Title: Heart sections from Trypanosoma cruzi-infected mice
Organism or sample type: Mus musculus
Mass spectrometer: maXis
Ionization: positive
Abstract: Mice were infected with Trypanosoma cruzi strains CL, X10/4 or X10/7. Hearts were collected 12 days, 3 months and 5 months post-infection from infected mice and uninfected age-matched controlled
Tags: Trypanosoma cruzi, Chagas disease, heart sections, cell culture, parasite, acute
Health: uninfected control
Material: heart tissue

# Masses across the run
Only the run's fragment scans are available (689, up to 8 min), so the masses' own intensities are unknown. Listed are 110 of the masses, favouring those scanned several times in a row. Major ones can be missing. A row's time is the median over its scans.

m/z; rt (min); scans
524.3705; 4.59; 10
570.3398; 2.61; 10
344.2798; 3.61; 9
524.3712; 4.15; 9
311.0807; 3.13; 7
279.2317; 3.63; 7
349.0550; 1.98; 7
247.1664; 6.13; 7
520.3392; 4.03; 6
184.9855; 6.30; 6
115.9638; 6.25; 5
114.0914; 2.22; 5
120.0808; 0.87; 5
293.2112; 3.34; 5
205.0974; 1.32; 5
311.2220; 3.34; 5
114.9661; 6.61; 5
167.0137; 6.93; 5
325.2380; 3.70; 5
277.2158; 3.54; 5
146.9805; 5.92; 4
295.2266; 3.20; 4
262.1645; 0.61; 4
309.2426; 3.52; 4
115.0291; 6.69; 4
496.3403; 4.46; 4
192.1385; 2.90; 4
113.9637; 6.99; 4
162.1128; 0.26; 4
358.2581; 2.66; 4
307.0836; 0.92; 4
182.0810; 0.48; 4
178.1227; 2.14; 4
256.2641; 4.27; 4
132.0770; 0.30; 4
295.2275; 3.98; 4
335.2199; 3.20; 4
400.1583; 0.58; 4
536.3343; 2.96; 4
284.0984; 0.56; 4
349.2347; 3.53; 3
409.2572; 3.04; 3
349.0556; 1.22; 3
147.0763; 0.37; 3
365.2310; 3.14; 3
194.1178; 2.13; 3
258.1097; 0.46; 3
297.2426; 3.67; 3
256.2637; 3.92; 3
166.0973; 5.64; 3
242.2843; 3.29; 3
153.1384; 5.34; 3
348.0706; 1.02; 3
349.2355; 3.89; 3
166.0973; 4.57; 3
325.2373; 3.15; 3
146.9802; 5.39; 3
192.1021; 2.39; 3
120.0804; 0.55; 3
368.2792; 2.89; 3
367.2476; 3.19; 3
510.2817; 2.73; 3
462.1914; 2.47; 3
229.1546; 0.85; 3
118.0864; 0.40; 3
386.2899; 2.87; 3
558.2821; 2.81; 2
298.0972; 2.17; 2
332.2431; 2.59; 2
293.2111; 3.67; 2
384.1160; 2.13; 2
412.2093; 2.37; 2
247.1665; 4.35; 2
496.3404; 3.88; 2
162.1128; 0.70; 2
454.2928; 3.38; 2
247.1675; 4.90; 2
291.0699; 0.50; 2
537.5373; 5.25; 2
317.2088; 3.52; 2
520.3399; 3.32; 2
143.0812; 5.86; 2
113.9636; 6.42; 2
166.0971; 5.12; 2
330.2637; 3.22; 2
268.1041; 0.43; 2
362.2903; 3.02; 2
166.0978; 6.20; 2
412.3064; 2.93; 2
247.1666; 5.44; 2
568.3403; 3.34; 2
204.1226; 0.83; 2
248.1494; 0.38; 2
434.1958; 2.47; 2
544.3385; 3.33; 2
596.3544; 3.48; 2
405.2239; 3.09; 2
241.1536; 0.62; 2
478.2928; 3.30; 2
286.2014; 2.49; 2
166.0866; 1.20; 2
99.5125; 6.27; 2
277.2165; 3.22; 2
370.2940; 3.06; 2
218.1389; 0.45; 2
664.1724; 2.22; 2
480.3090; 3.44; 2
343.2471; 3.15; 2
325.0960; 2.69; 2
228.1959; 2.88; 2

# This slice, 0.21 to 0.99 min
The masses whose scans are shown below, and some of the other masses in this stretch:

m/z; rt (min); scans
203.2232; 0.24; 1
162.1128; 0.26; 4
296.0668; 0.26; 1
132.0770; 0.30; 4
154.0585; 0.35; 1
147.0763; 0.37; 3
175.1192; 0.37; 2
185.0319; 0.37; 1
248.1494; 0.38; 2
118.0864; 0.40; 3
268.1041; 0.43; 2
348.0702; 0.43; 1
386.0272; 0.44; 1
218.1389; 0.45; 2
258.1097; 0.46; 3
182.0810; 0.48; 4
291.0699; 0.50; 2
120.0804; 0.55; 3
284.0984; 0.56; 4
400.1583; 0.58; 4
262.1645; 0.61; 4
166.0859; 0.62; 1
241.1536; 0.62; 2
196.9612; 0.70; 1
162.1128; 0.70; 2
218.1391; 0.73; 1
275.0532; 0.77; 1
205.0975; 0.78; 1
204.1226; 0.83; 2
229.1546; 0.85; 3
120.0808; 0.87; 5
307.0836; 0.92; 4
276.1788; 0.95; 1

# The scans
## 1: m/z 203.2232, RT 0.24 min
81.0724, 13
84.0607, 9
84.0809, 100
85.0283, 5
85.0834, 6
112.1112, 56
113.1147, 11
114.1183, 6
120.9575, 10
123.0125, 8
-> [M+H]+ of C10H26N4, probably Spermine, NCCCNCCCCNCCCN. (p = 0.85). Class: Organonitrogen compounds.
Peaks: 84.0809 C5H10N+
Chance of each structure for C10H26N4 [M+H]+: 85% Spermine, NCCCNCCCCNCCCN; 15% not listed

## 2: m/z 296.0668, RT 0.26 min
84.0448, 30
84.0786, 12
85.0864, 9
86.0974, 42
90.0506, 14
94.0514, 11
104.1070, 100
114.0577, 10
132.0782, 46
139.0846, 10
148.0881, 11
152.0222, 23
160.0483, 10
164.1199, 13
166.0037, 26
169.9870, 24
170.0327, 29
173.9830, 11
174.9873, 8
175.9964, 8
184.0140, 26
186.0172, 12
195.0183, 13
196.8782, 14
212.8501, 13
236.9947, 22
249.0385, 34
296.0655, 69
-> [M+K]+ of C8H20NO6P, probably Glycero-3-phosphocholine, C[N+](C)(C)CCOP(=O)([O-])OCC(O)CO. This scan alone may not settle the call. (p = 0.77).
Peaks: 296.0655 C8H20KNO6P+ (precursor); 195.0183 C4H13KO4P+; 166.0037 C2H10KNO3P+; 104.1070 C5H14NO+ choline; 94.0514 C2H8NO3+; 86.0974 C5H12N+; 84.0448 C4H6NO+
Chance of each structure for C8H20NO6P [M+K]+: 77% Glycero-3-phosphocholine, C[N+](C)(C)CCOP(=O)([O-])OCC(O)CO; 23% not listed

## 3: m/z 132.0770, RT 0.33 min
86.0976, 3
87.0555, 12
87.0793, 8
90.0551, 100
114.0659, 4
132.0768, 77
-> [M+H]+ of C4H9N3O2, probably Creatine, CN(CC(=O)O)C(=N)N. (p = 0.76). Class: Carboxylic acids and derivatives. This scan alone may not settle the call.
Peaks: 132.0768 C4H10N3O2+ (precursor); 90.0551 C3H8NO2+ (loss of CH2N2); 87.0555 C3H7N2O+ (loss of CH3NO)
Chance of each structure for C4H9N3O2 [M+H]+: 76% Creatine, CN(CC(=O)O)C(=N)N; 24% not listed

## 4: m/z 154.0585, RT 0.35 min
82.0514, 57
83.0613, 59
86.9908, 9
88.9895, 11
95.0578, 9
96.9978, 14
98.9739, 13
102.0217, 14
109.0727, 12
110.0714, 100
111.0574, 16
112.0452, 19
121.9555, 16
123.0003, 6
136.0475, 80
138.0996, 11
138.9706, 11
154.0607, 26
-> Appears at about the same time as scan 3, and the two masses fit one molecule, C4H9N3O2, as [M+H]+ there and [M+Na]+ here. So this ion is probably C4H9N3NaO2+.

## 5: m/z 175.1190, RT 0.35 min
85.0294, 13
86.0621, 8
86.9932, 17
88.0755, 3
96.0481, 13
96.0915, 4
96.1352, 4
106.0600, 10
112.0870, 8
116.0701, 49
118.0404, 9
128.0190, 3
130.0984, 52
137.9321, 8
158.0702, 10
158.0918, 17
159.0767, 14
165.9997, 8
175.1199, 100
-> [M+H]+ of C6H14N4O2; a weak lead is Arginine, NC(N)=NCCCC(N)C(=O)O or something close to it. (p = 0.60). Class: Carboxylic acids and derivatives.
Peaks: 175.1199 C6H15N4O2+ (precursor); 158.0918 C6H12N3O2+ (loss of NH3); 130.0984 C5H12N3O+ (loss of CH3NO); 116.0701 C5H10NO2+ (loss of CH5N3); 112.0870 C5H10N3+ (loss of CH5NO2); 88.0755 C4H10NO+ (loss of C2H5N3O); 85.0294 C4H5O2+ (loss of C2H10N4)
Chance of each structure for C6H14N4O2 [M+H]+: 47% Arginine, NC(N)=NCCCC(N)C(=O)O; 53% not listed

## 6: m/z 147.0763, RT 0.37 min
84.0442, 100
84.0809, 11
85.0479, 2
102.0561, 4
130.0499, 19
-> Glutamine, C5H10N2O3, [M+H]+, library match (level 2). SMILES N=C(O)CCC(N)C(=O)O. (Organic acids and derivatives / Carboxylic acids and derivatives).
Peaks: 130.0499 C5H8NO3+ (loss of NH3); 102.0561 C4H8NO2+ (loss of CH3NO); 84.0442 C4H6NO+ (loss of CH5NO2)

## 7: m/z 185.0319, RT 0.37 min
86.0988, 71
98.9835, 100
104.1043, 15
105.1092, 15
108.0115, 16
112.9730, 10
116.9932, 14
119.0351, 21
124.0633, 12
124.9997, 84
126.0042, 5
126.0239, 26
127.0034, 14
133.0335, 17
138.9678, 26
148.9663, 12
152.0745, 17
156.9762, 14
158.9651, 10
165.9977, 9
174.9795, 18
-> Elutes with scan 6, and the two masses fit one molecule, C5H10N2O3, as [M+H]+ there and [M+K]+ here. That would make the ion C5H10KN2O3+.

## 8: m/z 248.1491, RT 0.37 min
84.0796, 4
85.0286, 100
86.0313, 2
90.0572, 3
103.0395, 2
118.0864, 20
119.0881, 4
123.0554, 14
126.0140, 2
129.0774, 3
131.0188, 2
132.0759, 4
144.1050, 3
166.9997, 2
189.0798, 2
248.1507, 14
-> A weak lead: CAR 4:0;O, C11H21NO5, [M+H]+. This scan alone may not settle the call. (p = 0.61).
Peaks: 248.1507 C11H22NO5+ (precursor); 118.0864 C5H12NO2+; 85.0286 C4H5O2+

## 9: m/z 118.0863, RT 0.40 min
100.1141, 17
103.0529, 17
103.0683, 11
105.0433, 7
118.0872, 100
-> Ion formula C5H12NO2+; adduct and structure open.

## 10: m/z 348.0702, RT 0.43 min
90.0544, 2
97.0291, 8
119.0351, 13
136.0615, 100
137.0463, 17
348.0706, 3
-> [M+H]+ of C10H14N5O7P, probably adenosine 5'-monophosphate, Nc1ncnc2c1ncn2C1OC(COP(=O)(O)O)C(O)C1O. (p = 0.80). Class: Purine nucleotides.
Peaks: 348.0706 C10H15N5O7P+ (precursor); 97.0291 C5H5O2+
Chance of each structure for C10H14N5O7P [M+H]+: 80% adenosine 5'-monophosphate, Nc1ncnc2c1ncn2C1OC(COP(=O)(O)O)C(O)C1O; 3% 3'-AMP, Nc1ncnc2c1ncn2C1OC(CO)C(OP(=O)(O)O)C1O; 17% not listed

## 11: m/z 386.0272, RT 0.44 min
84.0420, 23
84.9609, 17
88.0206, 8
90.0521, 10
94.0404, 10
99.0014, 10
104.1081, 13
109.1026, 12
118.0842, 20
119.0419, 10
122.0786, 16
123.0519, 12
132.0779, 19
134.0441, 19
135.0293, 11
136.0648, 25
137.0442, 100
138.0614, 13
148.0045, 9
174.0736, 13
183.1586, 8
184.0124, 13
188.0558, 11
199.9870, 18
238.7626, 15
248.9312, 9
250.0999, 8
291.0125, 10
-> Comes out with scan 10, and the two masses fit one molecule, C10H14N5O7P, as [M+H]+ there and [M+K]+ here. Without that clue: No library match. No formula scored well. Small ions: 109.1026 C8H13+, 104.1081 C5H14NO+.

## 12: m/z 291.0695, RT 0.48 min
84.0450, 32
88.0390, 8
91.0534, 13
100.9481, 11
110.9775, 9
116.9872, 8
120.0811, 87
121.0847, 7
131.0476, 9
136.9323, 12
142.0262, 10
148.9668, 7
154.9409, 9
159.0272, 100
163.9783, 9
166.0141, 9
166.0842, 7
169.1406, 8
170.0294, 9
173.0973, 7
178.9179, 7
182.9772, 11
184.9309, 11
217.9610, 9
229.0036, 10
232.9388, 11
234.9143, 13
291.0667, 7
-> [M+Na]+ of C10H12N4O5; best candidate, uncertain: Inosine, O=c1nc[nH]c2c1ncn2C1OC(CO)C(O)C1O. (p = 0.69). Class: Purine nucleosides. This scan alone may not settle the call.
Peaks: 291.0667 C10H12N4NaO5+ (precursor); 166.0141 C7H4NO4+; 159.0272 C5H4N4NaO+; 142.0262 C7H5NNaO+; 120.0811 C8H10N+; 91.0534 C7H7+; 88.0390 C3H6NO2+; 84.0450 C4H6NO+
Chance of each structure for C10H12N4O5 [M+Na]+: 69% Inosine, O=c1nc[nH]c2c1ncn2C1OC(CO)C(O)C1O; 4% Allopurinol riboside, OCC1OC(n2ncc3c(O)ncnc32)C(O)C1O; 27% not listed

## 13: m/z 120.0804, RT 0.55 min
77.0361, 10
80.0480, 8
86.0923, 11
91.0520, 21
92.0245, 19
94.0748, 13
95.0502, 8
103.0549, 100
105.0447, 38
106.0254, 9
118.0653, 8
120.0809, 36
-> Ion formula C8H10N+; adduct and structure open. This scan alone may not settle the call.

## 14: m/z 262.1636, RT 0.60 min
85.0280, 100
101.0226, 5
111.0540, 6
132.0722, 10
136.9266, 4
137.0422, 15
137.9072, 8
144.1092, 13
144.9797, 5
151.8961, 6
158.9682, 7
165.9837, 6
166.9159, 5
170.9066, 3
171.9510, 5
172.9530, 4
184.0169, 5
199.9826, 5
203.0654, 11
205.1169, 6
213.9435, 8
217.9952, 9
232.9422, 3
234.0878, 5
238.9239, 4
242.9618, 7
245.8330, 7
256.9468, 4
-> Best ion formula, uncertain: C12H24NO5+. This scan alone may not settle the call. (p = 0.87).
Peaks: 101.0226 C4H5O3+; 85.0280 C4H5O2+

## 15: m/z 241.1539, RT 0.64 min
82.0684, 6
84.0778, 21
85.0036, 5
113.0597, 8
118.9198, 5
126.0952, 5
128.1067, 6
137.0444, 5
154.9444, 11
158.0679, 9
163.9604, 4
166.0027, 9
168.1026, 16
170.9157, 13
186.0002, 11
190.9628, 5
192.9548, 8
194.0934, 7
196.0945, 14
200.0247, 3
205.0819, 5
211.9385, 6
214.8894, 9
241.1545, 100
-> Best ion formula, uncertain: C12H21N2O3+. This scan alone may not settle the call.

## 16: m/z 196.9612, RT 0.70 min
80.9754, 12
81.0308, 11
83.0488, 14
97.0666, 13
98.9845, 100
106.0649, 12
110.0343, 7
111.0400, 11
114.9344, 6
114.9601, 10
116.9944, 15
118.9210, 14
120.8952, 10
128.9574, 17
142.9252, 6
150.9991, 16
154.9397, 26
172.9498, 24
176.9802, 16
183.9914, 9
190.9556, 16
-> Reads as inorganic or metal-containing ion. This scan alone may not settle the call. (p = 0.78)

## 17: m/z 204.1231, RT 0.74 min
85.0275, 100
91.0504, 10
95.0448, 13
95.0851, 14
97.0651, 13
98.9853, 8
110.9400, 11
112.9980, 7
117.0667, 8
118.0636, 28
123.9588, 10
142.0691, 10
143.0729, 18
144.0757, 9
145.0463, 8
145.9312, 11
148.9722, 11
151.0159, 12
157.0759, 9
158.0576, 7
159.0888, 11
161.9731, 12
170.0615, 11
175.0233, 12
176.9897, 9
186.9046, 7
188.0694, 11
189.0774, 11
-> Best ion formula, uncertain: C9H18NO4+. (p = 0.86).
Peaks: 118.0636 C8H8N+; 97.0651 C6H9O+; 95.0851 C7H11+; 85.0275 C4H5O2+

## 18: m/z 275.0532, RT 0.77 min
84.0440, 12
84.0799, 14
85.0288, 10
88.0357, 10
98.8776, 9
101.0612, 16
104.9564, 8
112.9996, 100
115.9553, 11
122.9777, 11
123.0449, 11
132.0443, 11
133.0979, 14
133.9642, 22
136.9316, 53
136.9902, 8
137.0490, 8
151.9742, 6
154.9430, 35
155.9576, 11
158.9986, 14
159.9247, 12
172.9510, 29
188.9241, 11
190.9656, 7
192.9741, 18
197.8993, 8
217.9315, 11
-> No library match. No formula scored well. Mass differences fit C6H10O5 to 112.9996. Small ions: 85.0288 C4H5O2+, 84.0799 C5H10N+.

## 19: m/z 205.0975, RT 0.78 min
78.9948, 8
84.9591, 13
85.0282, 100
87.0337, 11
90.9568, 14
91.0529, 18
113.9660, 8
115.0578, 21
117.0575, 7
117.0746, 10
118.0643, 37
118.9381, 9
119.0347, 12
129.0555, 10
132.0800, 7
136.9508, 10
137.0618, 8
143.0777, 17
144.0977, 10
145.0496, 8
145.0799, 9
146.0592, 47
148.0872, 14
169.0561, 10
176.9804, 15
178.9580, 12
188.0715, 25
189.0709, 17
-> [M+H]+ of C11H12N2O2; best candidate, uncertain: Tryptophan, NC(Cc1c[nH]c2ccccc12)C(=O)O. (p = 0.58). Class: Indoles and derivatives.
Peaks: 188.0715 C11H10NO2+ (loss of NH3); 146.0592 C9H8NO+ (loss of C2H5NO); 132.0800 C9H10N+ (loss of C2H3NO2); 118.0643 C8H8N+ (loss of C3H5NO2); 91.0529 C7H7+; 85.0282 C4H5O2+
Chance of each structure for C11H12N2O2 [M+H]+: 58% Tryptophan, NC(Cc1c[nH]c2ccccc12)C(=O)O; 42% not listed

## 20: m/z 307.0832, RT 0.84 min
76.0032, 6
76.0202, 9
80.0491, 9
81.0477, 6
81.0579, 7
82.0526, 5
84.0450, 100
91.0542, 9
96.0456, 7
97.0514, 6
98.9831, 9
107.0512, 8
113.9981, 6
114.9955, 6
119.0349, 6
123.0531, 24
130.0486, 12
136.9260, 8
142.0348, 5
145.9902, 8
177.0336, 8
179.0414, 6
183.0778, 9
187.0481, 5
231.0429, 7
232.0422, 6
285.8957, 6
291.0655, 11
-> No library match. No formula scored well. Small ions: 96.0456 C5H6NO+, 91.0542 C7H7+, 84.0450 C4H6NO+. Commonly read as 84.0450 (glutamate or glutamine fragment), though other structures fit.

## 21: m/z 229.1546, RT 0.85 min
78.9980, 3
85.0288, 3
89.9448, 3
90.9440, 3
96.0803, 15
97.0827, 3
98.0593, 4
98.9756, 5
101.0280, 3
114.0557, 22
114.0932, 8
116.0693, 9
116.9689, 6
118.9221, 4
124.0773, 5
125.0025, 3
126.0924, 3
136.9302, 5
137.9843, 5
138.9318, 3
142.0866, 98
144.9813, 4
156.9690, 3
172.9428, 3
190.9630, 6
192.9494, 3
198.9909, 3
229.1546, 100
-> Ion C11H21N2O3+, likely [M+H]+ of C11H20N2O3; structure open. This scan alone may not settle the call. (p = 0.76).
Peaks: 229.1546 C11H21N2O3+ (precursor); 142.0866 C7H12NO2+ (loss of C4H9NO); 116.0693 C5H10NO2+; 114.0557 C5H8NO2+; 96.0803 C6H10N+

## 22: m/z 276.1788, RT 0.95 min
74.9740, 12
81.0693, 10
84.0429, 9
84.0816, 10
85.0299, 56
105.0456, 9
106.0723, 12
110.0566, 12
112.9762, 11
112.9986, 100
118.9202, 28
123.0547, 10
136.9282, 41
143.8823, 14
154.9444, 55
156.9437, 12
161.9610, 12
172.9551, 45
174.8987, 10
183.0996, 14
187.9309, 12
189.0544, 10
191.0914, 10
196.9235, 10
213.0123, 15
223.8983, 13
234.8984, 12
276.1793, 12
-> Best ion formula, uncertain: C13H26NO5+. This scan alone may not settle the call. Much of the strong signal is not assigned to this ion.

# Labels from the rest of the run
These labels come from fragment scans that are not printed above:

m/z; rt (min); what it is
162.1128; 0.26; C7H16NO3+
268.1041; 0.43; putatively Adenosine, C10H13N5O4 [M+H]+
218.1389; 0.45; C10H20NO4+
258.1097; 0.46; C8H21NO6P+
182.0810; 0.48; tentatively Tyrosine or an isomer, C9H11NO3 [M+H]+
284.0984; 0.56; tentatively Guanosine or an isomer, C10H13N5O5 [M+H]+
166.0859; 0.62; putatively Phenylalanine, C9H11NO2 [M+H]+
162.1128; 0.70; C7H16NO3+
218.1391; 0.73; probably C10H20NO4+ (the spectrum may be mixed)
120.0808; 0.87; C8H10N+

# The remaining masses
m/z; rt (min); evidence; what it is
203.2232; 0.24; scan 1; likely Spermine, C10H26N4 [M+H]+
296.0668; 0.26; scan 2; likely Glycero-3-phosphocholine, C8H20NO6P [M+K]+
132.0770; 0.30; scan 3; likely Creatine, C4H9N3O2 [M+H]+
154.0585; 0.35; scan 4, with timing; probably [M+Na]+ of the molecule that gives 132.0770 (likely Creatine)
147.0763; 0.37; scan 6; putatively Glutamine, C5H10N2O3 [M+H]+
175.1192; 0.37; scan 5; tentatively Arginine or an isomer, C6H14N4O2 [M+H]+
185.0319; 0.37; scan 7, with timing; probably [M+K]+ of the molecule that gives 147.0763 (putatively Glutamine)
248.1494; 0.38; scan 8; tentatively CAR 4:0;O, C11H21NO5 [M+H]+
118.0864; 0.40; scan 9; probably C5H12NO2+
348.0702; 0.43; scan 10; likely adenosine 5'-monophosphate, C10H14N5O7P [M+H]+
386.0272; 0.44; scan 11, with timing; probably [M+K]+ of the molecule that gives 348.0702 (likely adenosine 5'-monophosphate)
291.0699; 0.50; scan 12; tentatively Inosine, C10H12N4O5 [M+Na]+
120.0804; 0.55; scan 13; probably C8H10N+
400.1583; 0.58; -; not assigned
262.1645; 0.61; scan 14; tentatively C12H24NO5+
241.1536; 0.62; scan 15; tentatively C12H21N2O3+
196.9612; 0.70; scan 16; probably an inorganic or metal-containing ion
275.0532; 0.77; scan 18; not assigned
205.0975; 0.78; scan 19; tentatively Tryptophan, C11H12N2O2 [M+H]+
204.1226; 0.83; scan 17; tentatively C9H18NO4+
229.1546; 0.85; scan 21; probably C11H20N2O3 [M+H]+
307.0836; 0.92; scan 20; not assigned
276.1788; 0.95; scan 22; tentatively C13H26NO5+ (the spectrum may be mixed)

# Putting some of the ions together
- At 0.30 min, 2 masses probably come from one molecule, likely Creatine (C4H9N3O2): 132.0770 [M+H]+ and 154.0585 [M+Na]+.
- At 0.37 min, 2 masses probably come from one molecule, putatively Glutamine (C5H10N2O3): 147.0763 [M+H]+ and 185.0319 [M+K]+.
- At 0.43 min, 2 masses probably come from one molecule, likely adenosine 5'-monophosphate (C10H14N5O7P): 348.0702 [M+H]+ and 386.0272 [M+K]+.